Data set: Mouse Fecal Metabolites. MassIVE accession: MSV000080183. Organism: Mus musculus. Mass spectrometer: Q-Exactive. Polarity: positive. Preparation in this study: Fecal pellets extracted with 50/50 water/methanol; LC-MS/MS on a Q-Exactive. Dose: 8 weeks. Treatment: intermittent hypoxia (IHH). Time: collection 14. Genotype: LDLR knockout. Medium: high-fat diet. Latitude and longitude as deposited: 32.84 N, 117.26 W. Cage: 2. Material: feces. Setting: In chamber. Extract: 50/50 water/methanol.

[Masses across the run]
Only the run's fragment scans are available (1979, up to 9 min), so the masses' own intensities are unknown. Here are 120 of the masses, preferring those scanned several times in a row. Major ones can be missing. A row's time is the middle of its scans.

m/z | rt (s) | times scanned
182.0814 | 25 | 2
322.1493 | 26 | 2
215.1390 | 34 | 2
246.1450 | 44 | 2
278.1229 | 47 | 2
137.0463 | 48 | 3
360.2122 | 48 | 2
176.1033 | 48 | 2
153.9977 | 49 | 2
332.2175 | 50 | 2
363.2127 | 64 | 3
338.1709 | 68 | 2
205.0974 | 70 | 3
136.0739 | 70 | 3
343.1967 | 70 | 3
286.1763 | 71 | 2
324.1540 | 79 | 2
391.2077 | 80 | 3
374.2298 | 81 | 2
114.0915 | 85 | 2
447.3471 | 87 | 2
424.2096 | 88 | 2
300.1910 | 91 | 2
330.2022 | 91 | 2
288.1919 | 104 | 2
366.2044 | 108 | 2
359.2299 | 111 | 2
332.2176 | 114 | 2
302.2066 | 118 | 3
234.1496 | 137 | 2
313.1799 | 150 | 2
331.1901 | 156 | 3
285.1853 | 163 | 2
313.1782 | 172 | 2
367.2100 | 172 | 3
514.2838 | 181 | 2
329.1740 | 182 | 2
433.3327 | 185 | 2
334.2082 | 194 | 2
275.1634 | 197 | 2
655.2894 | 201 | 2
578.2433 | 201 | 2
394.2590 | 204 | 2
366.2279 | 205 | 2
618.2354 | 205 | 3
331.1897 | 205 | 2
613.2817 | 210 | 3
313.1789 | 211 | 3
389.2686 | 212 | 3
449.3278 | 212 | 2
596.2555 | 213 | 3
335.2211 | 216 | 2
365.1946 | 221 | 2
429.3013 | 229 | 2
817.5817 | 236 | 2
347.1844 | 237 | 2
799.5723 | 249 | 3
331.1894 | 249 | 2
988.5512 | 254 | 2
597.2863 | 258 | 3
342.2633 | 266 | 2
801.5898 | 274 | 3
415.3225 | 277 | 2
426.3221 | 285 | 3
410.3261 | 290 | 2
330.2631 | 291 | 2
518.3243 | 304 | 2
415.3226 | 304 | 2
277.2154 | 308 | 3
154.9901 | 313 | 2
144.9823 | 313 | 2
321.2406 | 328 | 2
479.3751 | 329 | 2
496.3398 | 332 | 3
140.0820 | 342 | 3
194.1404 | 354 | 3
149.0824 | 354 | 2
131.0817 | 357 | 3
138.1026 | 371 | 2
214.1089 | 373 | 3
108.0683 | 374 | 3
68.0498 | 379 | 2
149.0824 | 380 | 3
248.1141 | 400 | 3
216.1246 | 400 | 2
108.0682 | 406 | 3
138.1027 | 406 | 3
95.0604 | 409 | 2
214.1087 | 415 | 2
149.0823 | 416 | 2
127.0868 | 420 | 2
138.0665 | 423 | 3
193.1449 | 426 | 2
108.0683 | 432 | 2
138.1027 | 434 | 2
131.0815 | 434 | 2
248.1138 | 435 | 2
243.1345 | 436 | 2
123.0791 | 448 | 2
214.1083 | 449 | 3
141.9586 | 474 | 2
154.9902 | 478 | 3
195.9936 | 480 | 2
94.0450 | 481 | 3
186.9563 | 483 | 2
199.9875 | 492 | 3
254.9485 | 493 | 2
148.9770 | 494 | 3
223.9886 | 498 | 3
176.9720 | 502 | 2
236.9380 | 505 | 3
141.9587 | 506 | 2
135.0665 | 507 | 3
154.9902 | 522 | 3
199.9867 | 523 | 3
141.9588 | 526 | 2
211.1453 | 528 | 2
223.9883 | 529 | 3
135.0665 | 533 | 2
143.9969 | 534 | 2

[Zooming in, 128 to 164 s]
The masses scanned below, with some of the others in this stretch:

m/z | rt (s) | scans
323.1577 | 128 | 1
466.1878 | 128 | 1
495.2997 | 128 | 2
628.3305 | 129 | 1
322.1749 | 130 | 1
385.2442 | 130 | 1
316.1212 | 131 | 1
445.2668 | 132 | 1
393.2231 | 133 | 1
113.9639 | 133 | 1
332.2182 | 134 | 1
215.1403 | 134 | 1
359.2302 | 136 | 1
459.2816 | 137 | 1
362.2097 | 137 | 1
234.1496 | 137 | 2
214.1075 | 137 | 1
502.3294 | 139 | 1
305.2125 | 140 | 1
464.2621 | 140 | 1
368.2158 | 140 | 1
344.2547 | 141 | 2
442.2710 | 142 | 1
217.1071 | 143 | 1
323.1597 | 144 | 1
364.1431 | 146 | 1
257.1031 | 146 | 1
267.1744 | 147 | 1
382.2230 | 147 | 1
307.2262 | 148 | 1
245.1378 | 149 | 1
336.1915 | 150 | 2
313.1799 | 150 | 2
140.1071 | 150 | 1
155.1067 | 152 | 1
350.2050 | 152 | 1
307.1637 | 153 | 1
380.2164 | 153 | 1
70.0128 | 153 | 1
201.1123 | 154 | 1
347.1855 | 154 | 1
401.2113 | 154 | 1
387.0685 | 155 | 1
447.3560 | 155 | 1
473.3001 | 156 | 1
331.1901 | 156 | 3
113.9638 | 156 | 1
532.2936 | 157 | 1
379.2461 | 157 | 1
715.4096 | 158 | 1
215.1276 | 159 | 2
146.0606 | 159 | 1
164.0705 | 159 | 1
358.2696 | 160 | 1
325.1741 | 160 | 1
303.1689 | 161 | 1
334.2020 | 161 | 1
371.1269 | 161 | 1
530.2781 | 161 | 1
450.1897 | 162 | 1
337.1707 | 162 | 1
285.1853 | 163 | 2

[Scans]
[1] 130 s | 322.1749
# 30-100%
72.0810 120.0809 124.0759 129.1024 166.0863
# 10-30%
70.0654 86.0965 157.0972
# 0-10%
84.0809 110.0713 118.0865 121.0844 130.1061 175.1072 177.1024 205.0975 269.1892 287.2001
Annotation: C16H24N3O4+; most likely C16H23N3O4 as [M+H]+. No structure assigned. A better scan would help confirm this.
Fragment ions: 70.0654 C4H8N+; 72.0810 C4H10N+; 84.0809 C5H10N+; 86.0965 C5H12N+; 110.0713 C5H8N3+; 118.0865 C5H12NO2+; 120.0809 C8H10N+; 124.0759 C7H10NO+; 129.1024 C6H13N2O+; 157.0972 C7H13N2O2+; 166.0863 C9H12NO2+; 175.1072 C7H15N2O3+; 177.1024 C10H13N2O+; 205.0975 C11H13N2O2+

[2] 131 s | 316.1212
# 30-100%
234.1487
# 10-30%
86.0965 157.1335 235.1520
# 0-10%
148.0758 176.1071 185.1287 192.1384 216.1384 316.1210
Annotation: Ion formula probably C14H22NO5S+.
Fragment ions: 86.0965 C5H12N+; 148.0758 C9H10NO+; 176.1071 C11H14NO+; 192.1384 C12H18NO+; 216.1384 C14H18NO+; 234.1487 C14H20NO2+ loss of H2O3S; 316.1210 C14H22NO5S+ precursor

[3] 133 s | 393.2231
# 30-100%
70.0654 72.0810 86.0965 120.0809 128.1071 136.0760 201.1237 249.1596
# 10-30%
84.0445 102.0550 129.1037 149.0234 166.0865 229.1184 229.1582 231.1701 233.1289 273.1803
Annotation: Candidate ion formulas, none certain: C17H33N2O8+, score 0.13. Losses from the precursor: C6H10O5 to 231.1701. Small ions: 120.0809 C8H10N+, 102.0550 C4H8NO2+, 86.0965 C5H12N+, 84.0445 C4H6NO+, 72.0810 C4H10N+, 70.0654 C4H8N+.

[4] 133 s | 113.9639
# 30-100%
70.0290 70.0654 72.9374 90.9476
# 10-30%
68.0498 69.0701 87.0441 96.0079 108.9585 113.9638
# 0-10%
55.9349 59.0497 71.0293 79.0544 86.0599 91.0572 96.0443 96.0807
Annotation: Likely iron adduct ion: FeC2H4NO+.

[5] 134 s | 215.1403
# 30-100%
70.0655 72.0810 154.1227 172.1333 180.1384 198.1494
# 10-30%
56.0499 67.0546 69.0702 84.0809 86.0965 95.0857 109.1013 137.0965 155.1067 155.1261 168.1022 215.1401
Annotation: Tentatively Dethiobiotin, CC1NC(=O)NC1CCCCCC(=O)O (C10H18N2O3, [M+H]+). A better scan would help confirm this.
Fragment ions: 56.0499 C3H6N+; 67.0546 C5H7+; 69.0702 C5H9+; 70.0655 C4H8N+; 72.0810 C4H10N+; 84.0809 C5H10N+; 86.0965 C5H12N+; 95.0857 C7H11+; 109.1013 C8H13+; 137.0965 C9H13O+ loss of CH6N2O2; 154.1227 C9H16NO+ loss of CH3NO2; 155.1067 C9H15O2+ loss of CH4N2O; 168.1022 C9H14NO2+ loss of CH5NO; 172.1333 C9H18NO2+ loss of HNCO; 215.1401 C10H19N2O3+ precursor
Chance of each structure for C10H18N2O3 [M+H]+: Dethiobiotin, CC1NC(=O)NC1CCCCCC(=O)O, p=60%; not listed, p=40%

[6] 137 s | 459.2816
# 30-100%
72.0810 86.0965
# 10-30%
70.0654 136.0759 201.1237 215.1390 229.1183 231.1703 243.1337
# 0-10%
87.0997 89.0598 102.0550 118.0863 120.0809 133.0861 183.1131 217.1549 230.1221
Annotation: Ion formula probably C21H39N4O7+.
Fragment ions: 70.0654 C4H8N+; 72.0810 C4H10N+; 86.0965 C5H12N+; 89.0598 C4H9O2+; 102.0550 C4H8NO2+; 118.0863 C5H12NO2+; 120.0809 C8H10N+; 133.0861 C6H13O3+; 136.0759 C8H10NO+; 183.1131 C9H15N2O2+; 201.1237 C9H17N2O3+; 215.1390 C10H19N2O3+; 217.1549 C10H21N2O3+; 229.1183 C10H17N2O4+; 231.1703 C11H23N2O3+; 243.1337 C11H19N2O4+

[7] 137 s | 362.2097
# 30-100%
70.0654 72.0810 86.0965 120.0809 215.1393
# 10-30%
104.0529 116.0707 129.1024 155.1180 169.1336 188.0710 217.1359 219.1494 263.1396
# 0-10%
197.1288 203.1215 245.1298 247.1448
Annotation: C19H28N3O4+; most likely C19H27N3O4 as [M+H]+. No structure assigned.
Fragment ions: 70.0654 C4H8N+; 72.0810 C4H10N+; 86.0965 C5H12N+; 116.0707 C5H10NO2+; 120.0809 C8H10N+; 129.1024 C6H13N2O+; 155.1180 C8H15N2O+; 169.1336 C9H17N2O+; 188.0710 C11H10NO2+; 197.1288 C10H17N2O2+; 215.1393 C10H19N2O3+; 219.1494 C13H19N2O+; 245.1298 C14H17N2O2+; 247.1448 C14H19N2O2+; 263.1396 C14H19N2O3+ loss of C5H9NO
Chance of each structure for C19H27N3O4 [M+H]+: Pro-Phe-Val, CC(C)C(NC(=O)C(Cc1ccccc1)NC(=O)C1CCCN1)C(=O)O, p=9%; Phe-Pro-Val, CC(C)C(NC(=O)C1CCCN1C(=O)C(N)Cc1ccccc1)C(=O)O, p=3%; not listed, p=88%

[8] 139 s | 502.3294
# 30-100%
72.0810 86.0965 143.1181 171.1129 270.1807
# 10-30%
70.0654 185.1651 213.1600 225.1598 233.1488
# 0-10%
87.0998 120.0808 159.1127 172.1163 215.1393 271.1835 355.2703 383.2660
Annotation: Small ions: 120.0808 C8H10N+, 86.0965 C5H12N+, 72.0810 C4H10N+, 70.0654 C4H8N+.

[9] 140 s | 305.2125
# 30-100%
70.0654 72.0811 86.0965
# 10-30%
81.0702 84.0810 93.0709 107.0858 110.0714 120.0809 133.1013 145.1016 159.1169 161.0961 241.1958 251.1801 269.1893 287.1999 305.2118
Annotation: Losses from the precursor: 3 H2O to 251.1801, CH2O2 + H2O to 241.1958. Small ions: 159.1169 C12H15+, 145.1016 C11H13+, 133.1013 C10H13+, 107.0858 C8H11+, 93.0709 C7H9+, 86.0965 C5H12N+, 84.0810 C5H10N+, 81.0702 C6H9+, 72.0811 C4H10N+, 70.0654 C4H8N+.

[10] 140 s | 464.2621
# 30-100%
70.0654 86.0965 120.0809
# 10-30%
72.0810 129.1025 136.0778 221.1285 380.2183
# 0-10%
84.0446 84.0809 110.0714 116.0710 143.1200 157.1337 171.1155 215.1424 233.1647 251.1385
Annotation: Small ions: 120.0809 C8H10N+, 116.0710 C5H10NO2+, 86.0965 C5H12N+, 84.0809 C5H10N+, 84.0446 C4H6NO+, 72.0810 C4H10N+, 70.0654 C4H8N+.

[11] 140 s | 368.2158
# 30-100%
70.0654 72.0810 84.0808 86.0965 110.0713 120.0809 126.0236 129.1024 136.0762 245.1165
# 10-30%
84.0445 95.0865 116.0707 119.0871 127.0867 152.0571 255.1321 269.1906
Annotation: [M+Na]+ of C16H31N3O5; a weak lead is Thr-Leu-Ile, CCC(C)C(NC(=O)C(CC(C)C)NC(=O)C(N)C(C)O)C(=O)O or something close to it. This ion alone may not settle the call.
Fragment ions: 70.0654 C4H8N+; 72.0810 C4H10N+; 84.0445 C4H6NO+; 84.0808 C5H10N+; 86.0965 C5H12N+; 95.0865 C7H11+; 110.0713 C5H8N3+; 116.0707 C5H10NO2+; 120.0809 C8H10N+; 127.0867 C6H11N2O+; 129.1024 C6H13N2O+; 136.0762 C8H10NO+

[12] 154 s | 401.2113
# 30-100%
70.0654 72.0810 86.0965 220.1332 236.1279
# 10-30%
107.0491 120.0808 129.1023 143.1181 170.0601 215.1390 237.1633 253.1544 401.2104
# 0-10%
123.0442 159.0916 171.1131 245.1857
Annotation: Small ions: 120.0808 C8H10N+, 86.0965 C5H12N+, 72.0810 C4H10N+, 70.0654 C4H8N+.

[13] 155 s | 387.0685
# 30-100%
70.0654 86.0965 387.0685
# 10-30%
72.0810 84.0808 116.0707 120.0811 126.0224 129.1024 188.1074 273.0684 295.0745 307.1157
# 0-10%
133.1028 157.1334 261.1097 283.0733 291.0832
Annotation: Candidate ion formulas, none certain: C15H19N2O6S2+, score 0.13. Small ions: 120.0811 C8H10N+, 116.0707 C5H10NO2+, 86.0965 C5H12N+, 84.0808 C5H10N+, 72.0810 C4H10N+, 70.0654 C4H8N+.

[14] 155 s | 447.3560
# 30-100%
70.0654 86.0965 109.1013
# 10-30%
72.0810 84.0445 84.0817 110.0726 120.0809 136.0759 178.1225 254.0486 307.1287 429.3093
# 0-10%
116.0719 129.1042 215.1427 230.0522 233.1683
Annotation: Candidate ion formulas, none certain: C27H47N2O3+, score 0.14. Small ions: 120.0809 C8H10N+, 116.0719 C5H10NO2+, 109.1013 C8H13+, 86.0965 C5H12N+, 84.0817 C5H10N+, 84.0445 C4H6NO+, 72.0810 C4H10N+, 70.0654 C4H8N+.

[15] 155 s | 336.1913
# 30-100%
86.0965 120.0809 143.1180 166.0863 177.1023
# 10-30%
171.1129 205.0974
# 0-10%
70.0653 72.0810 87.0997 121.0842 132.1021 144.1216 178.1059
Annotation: [M+H]+ of C17H25N3O4; a weak lead is Gly-Leu-Phe, CC(C)CC(NC(=O)CN)C(=O)NC(Cc1ccccc1)C(=O)O or something close to it. Class: Carboxylic acids and derivatives.
Fragment ions: 70.0653 C4H8N+; 86.0965 C5H12N+; 120.0809 C8H10N+; 132.1021 C6H14NO2+; 143.1180 C7H15N2O+; 166.0863 C9H12NO2+; 171.1129 C8H15N2O2+; 177.1023 C10H13N2O+; 205.0974 C11H13N2O2+
Chance of each structure for C17H25N3O4 [M+H]+: Gly-Leu-Phe, CC(C)CC(NC(=O)CN)C(=O)NC(Cc1ccccc1)C(=O)O, p=29%; Gly-Phe-Leu, CC(C)CC(NC(=O)C(Cc1ccccc1)NC(=O)CN)C(=O)O, p=5%; Gly-Phe-Ile, CCC(C)C(NC(=O)C(Cc1ccccc1)NC(=O)CN)C(=O)O, p=5%; Gly-Ile-Phe, CCC(C)C(NC(=O)CN)C(=O)NC(Cc1ccccc1)C(=O)O, p=5%; not listed, p=56%

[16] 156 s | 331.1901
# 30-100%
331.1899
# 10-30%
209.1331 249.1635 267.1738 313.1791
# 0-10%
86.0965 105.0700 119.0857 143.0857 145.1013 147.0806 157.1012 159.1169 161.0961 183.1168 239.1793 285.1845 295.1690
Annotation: Losses from the precursor: H2O to 313.1791, 2 H2O to 295.1690, CH2O2 to 285.1845, CH2O2 + H2O to 267.1738. Small ions: 159.1169 C12H15+, 157.1012 C12H13+, 145.1013 C11H13+, 143.0857 C11H11+, 119.0857 C9H11+, 105.0700 C8H9+, 86.0965 C5H12N+.

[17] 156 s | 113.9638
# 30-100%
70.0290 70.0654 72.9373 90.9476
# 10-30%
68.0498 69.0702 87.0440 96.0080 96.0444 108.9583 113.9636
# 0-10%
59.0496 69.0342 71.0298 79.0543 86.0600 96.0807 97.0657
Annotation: Likely iron adduct ion: FeC2H4NO+.

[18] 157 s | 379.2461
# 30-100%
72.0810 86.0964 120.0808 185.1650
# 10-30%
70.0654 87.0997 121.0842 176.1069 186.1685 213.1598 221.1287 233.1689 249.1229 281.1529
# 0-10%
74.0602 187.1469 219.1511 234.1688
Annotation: Small ions: 120.0808 C8H10N+, 86.0964 C5H12N+, 74.0602 C3H8NO+, 72.0810 C4H10N+, 70.0654 C4H8N+.

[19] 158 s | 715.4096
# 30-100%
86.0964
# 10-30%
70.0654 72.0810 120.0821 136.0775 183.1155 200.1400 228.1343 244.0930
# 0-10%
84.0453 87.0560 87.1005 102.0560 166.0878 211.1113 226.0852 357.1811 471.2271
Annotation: Small ions: 120.0821 C8H10N+, 102.0560 C4H8NO2+, 87.0560 C3H7N2O+, 86.0964 C5H12N+, 84.0453 C4H6NO+, 72.0810 C4H10N+, 70.0654 C4H8N+.

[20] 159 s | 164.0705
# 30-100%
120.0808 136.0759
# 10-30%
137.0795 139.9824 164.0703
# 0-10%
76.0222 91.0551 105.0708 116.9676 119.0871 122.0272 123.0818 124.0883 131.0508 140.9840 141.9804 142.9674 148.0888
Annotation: [M+H-H2O]+ of C9H11NO3; a weak lead is Tyrosine, NC(Cc1ccc(O)cc1)C(=O)O or something close to it.
Fragment ions: 91.0551 C7H7+ loss of C2H3NO2; 105.0708 C8H9+ loss of CHNO2; 120.0808 C8H10N+ loss of CO2; 136.0759 C8H10NO+ loss of CO; 164.0703 C9H10NO2+ precursor
Chance of each structure for C9H11NO3 [M+H-H2O]+: Tyrosine, NC(Cc1ccc(O)cc1)C(=O)O, p=7%; 3-Hydroxyphenylalanine, NC(Cc1cccc(O)c1)C(=O)O, p=3%; not listed, p=90%

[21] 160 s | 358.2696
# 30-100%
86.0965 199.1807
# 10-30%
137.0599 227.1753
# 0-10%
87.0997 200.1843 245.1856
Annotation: C18H36N3O4+; most likely C18H35N3O4 as [M+H]+. No structure assigned.
Fragment ions: 86.0965 C5H12N+; 137.0599 C8H9O2+; 199.1807 C11H23N2O+; 227.1753 C12H23N2O2+; 245.1856 C12H25N2O3+
Chance of each structure for C18H35N3O4 [M+H]+: Leu-leu-leu, CC(C)CC(N)C(=O)NC(CC(C)C)C(=O)NC(CC(C)C)C(=O)O, p=15%; Ile-Ile-Ile, CCC(C)C(N)C(=O)NC(C(=O)NC(C(=O)O)C(C)CC)C(C)CC, p=4%; not listed, p=81%

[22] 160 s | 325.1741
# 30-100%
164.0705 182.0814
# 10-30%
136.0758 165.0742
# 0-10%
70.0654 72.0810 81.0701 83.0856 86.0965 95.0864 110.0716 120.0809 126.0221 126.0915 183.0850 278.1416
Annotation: Ion formula probably C16H25N2O5+. The call may need more than this one scan.
Fragment ions: 70.0654 C4H8N+; 72.0810 C4H10N+; 86.0965 C5H12N+; 120.0809 C8H10N+; 126.0915 C7H12NO+; 136.0758 C8H10NO+; 164.0705 C9H10NO2+; 182.0814 C9H12NO3+

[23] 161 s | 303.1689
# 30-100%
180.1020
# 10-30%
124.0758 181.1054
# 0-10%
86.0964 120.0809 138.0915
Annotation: Ion formula probably C17H23N2O3+.
Fragment ions: 86.0964 C5H12N+; 120.0809 C8H10N+; 124.0758 C7H10NO+; 180.1020 C10H14NO2+

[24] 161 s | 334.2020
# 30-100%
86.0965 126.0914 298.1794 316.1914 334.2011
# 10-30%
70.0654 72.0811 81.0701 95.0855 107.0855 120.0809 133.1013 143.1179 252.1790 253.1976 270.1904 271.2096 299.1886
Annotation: Ion formula probably C19H28NO4+. A better scan would help confirm this.
Fragment ions: 70.0654 C4H8N+; 72.0811 C4H10N+; 81.0701 C6H9+; 86.0965 C5H12N+; 95.0855 C7H11+; 107.0855 C8H11+; 120.0809 C8H10N+; 126.0914 C7H12NO+; 133.1013 C10H13+; 298.1794 C19H24NO2+ loss of 2 H2O; 316.1914 C19H26NO3+ loss of H2O; 334.2011 C19H28NO4+ precursor

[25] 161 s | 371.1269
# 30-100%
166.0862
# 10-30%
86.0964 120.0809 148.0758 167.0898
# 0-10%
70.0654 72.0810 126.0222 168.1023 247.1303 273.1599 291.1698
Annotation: Candidate ion formulas, none certain: C16H23N2O6S+, score 0.12. Small ions: 120.0809 C8H10N+, 86.0964 C5H12N+.

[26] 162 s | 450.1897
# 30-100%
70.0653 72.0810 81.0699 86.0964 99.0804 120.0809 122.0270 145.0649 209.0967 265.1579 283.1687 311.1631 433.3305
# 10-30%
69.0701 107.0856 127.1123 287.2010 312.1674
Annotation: Small ions: 120.0809 C8H10N+, 107.0856 C8H11+, 86.0964 C5H12N+, 81.0699 C6H9+, 72.0810 C4H10N+, 70.0653 C4H8N+, 69.0701 C5H9+.

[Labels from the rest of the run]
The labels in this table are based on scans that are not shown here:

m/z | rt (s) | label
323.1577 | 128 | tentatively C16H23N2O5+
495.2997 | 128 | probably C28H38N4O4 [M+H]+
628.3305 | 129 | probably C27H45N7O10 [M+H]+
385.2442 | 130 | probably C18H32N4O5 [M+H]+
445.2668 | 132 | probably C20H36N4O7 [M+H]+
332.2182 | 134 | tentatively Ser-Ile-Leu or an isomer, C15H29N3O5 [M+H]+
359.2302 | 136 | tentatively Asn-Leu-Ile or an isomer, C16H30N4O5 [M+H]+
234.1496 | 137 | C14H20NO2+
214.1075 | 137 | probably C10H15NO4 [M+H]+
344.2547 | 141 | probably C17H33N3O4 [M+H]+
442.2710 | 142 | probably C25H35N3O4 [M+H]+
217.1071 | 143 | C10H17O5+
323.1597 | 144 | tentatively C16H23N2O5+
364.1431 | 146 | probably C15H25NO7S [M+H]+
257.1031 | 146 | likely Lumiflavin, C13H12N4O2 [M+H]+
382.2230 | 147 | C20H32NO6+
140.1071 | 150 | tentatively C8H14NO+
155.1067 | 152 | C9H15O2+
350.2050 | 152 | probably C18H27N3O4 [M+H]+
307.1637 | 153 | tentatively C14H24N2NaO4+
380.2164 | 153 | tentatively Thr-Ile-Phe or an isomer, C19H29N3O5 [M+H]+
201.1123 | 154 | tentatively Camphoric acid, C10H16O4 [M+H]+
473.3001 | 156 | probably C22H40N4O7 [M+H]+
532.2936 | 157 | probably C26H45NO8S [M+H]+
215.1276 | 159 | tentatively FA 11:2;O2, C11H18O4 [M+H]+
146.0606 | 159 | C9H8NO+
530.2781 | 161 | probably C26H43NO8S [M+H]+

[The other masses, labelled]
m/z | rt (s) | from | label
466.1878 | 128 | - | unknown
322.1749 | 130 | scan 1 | probably C16H23N3O4 [M+H]+
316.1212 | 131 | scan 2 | tentatively C14H22NO5S+
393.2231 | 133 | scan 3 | unknown
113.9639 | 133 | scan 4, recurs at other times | probably an iron adduct ion (perhaps background, or a peak's tail)
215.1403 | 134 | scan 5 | tentatively Dethiobiotin, C10H18N2O3 [M+H]+
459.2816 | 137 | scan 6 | tentatively C21H39N4O7+
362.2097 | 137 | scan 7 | probably C19H27N3O4 [M+H]+
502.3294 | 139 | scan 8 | unknown
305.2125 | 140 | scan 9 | unknown
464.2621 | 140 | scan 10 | unknown
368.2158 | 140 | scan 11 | tentatively Thr-Leu-Ile or an isomer, C16H31N3O5 [M+Na]+
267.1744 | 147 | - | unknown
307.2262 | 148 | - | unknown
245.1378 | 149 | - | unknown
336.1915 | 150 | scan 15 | tentatively Gly-Leu-Phe or an isomer, C17H25N3O4 [M+H]+
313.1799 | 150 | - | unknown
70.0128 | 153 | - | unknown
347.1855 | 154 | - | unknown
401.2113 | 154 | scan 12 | unknown
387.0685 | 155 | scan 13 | unknown
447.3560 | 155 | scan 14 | unknown
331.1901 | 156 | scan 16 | unknown
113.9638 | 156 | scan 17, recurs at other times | probably an iron adduct ion (perhaps background, or a peak's tail)
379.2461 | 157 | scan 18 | unknown
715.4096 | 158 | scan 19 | unknown
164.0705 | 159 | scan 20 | tentatively Tyrosine or an isomer, C9H11NO3 [M+H-H2O]+
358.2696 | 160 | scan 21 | probably C18H35N3O4 [M+H]+
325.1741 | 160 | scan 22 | tentatively C16H25N2O5+
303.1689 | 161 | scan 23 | tentatively C17H23N2O3+
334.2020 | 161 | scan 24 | tentatively C19H28NO4+
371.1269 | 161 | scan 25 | unknown
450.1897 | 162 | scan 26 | unknown
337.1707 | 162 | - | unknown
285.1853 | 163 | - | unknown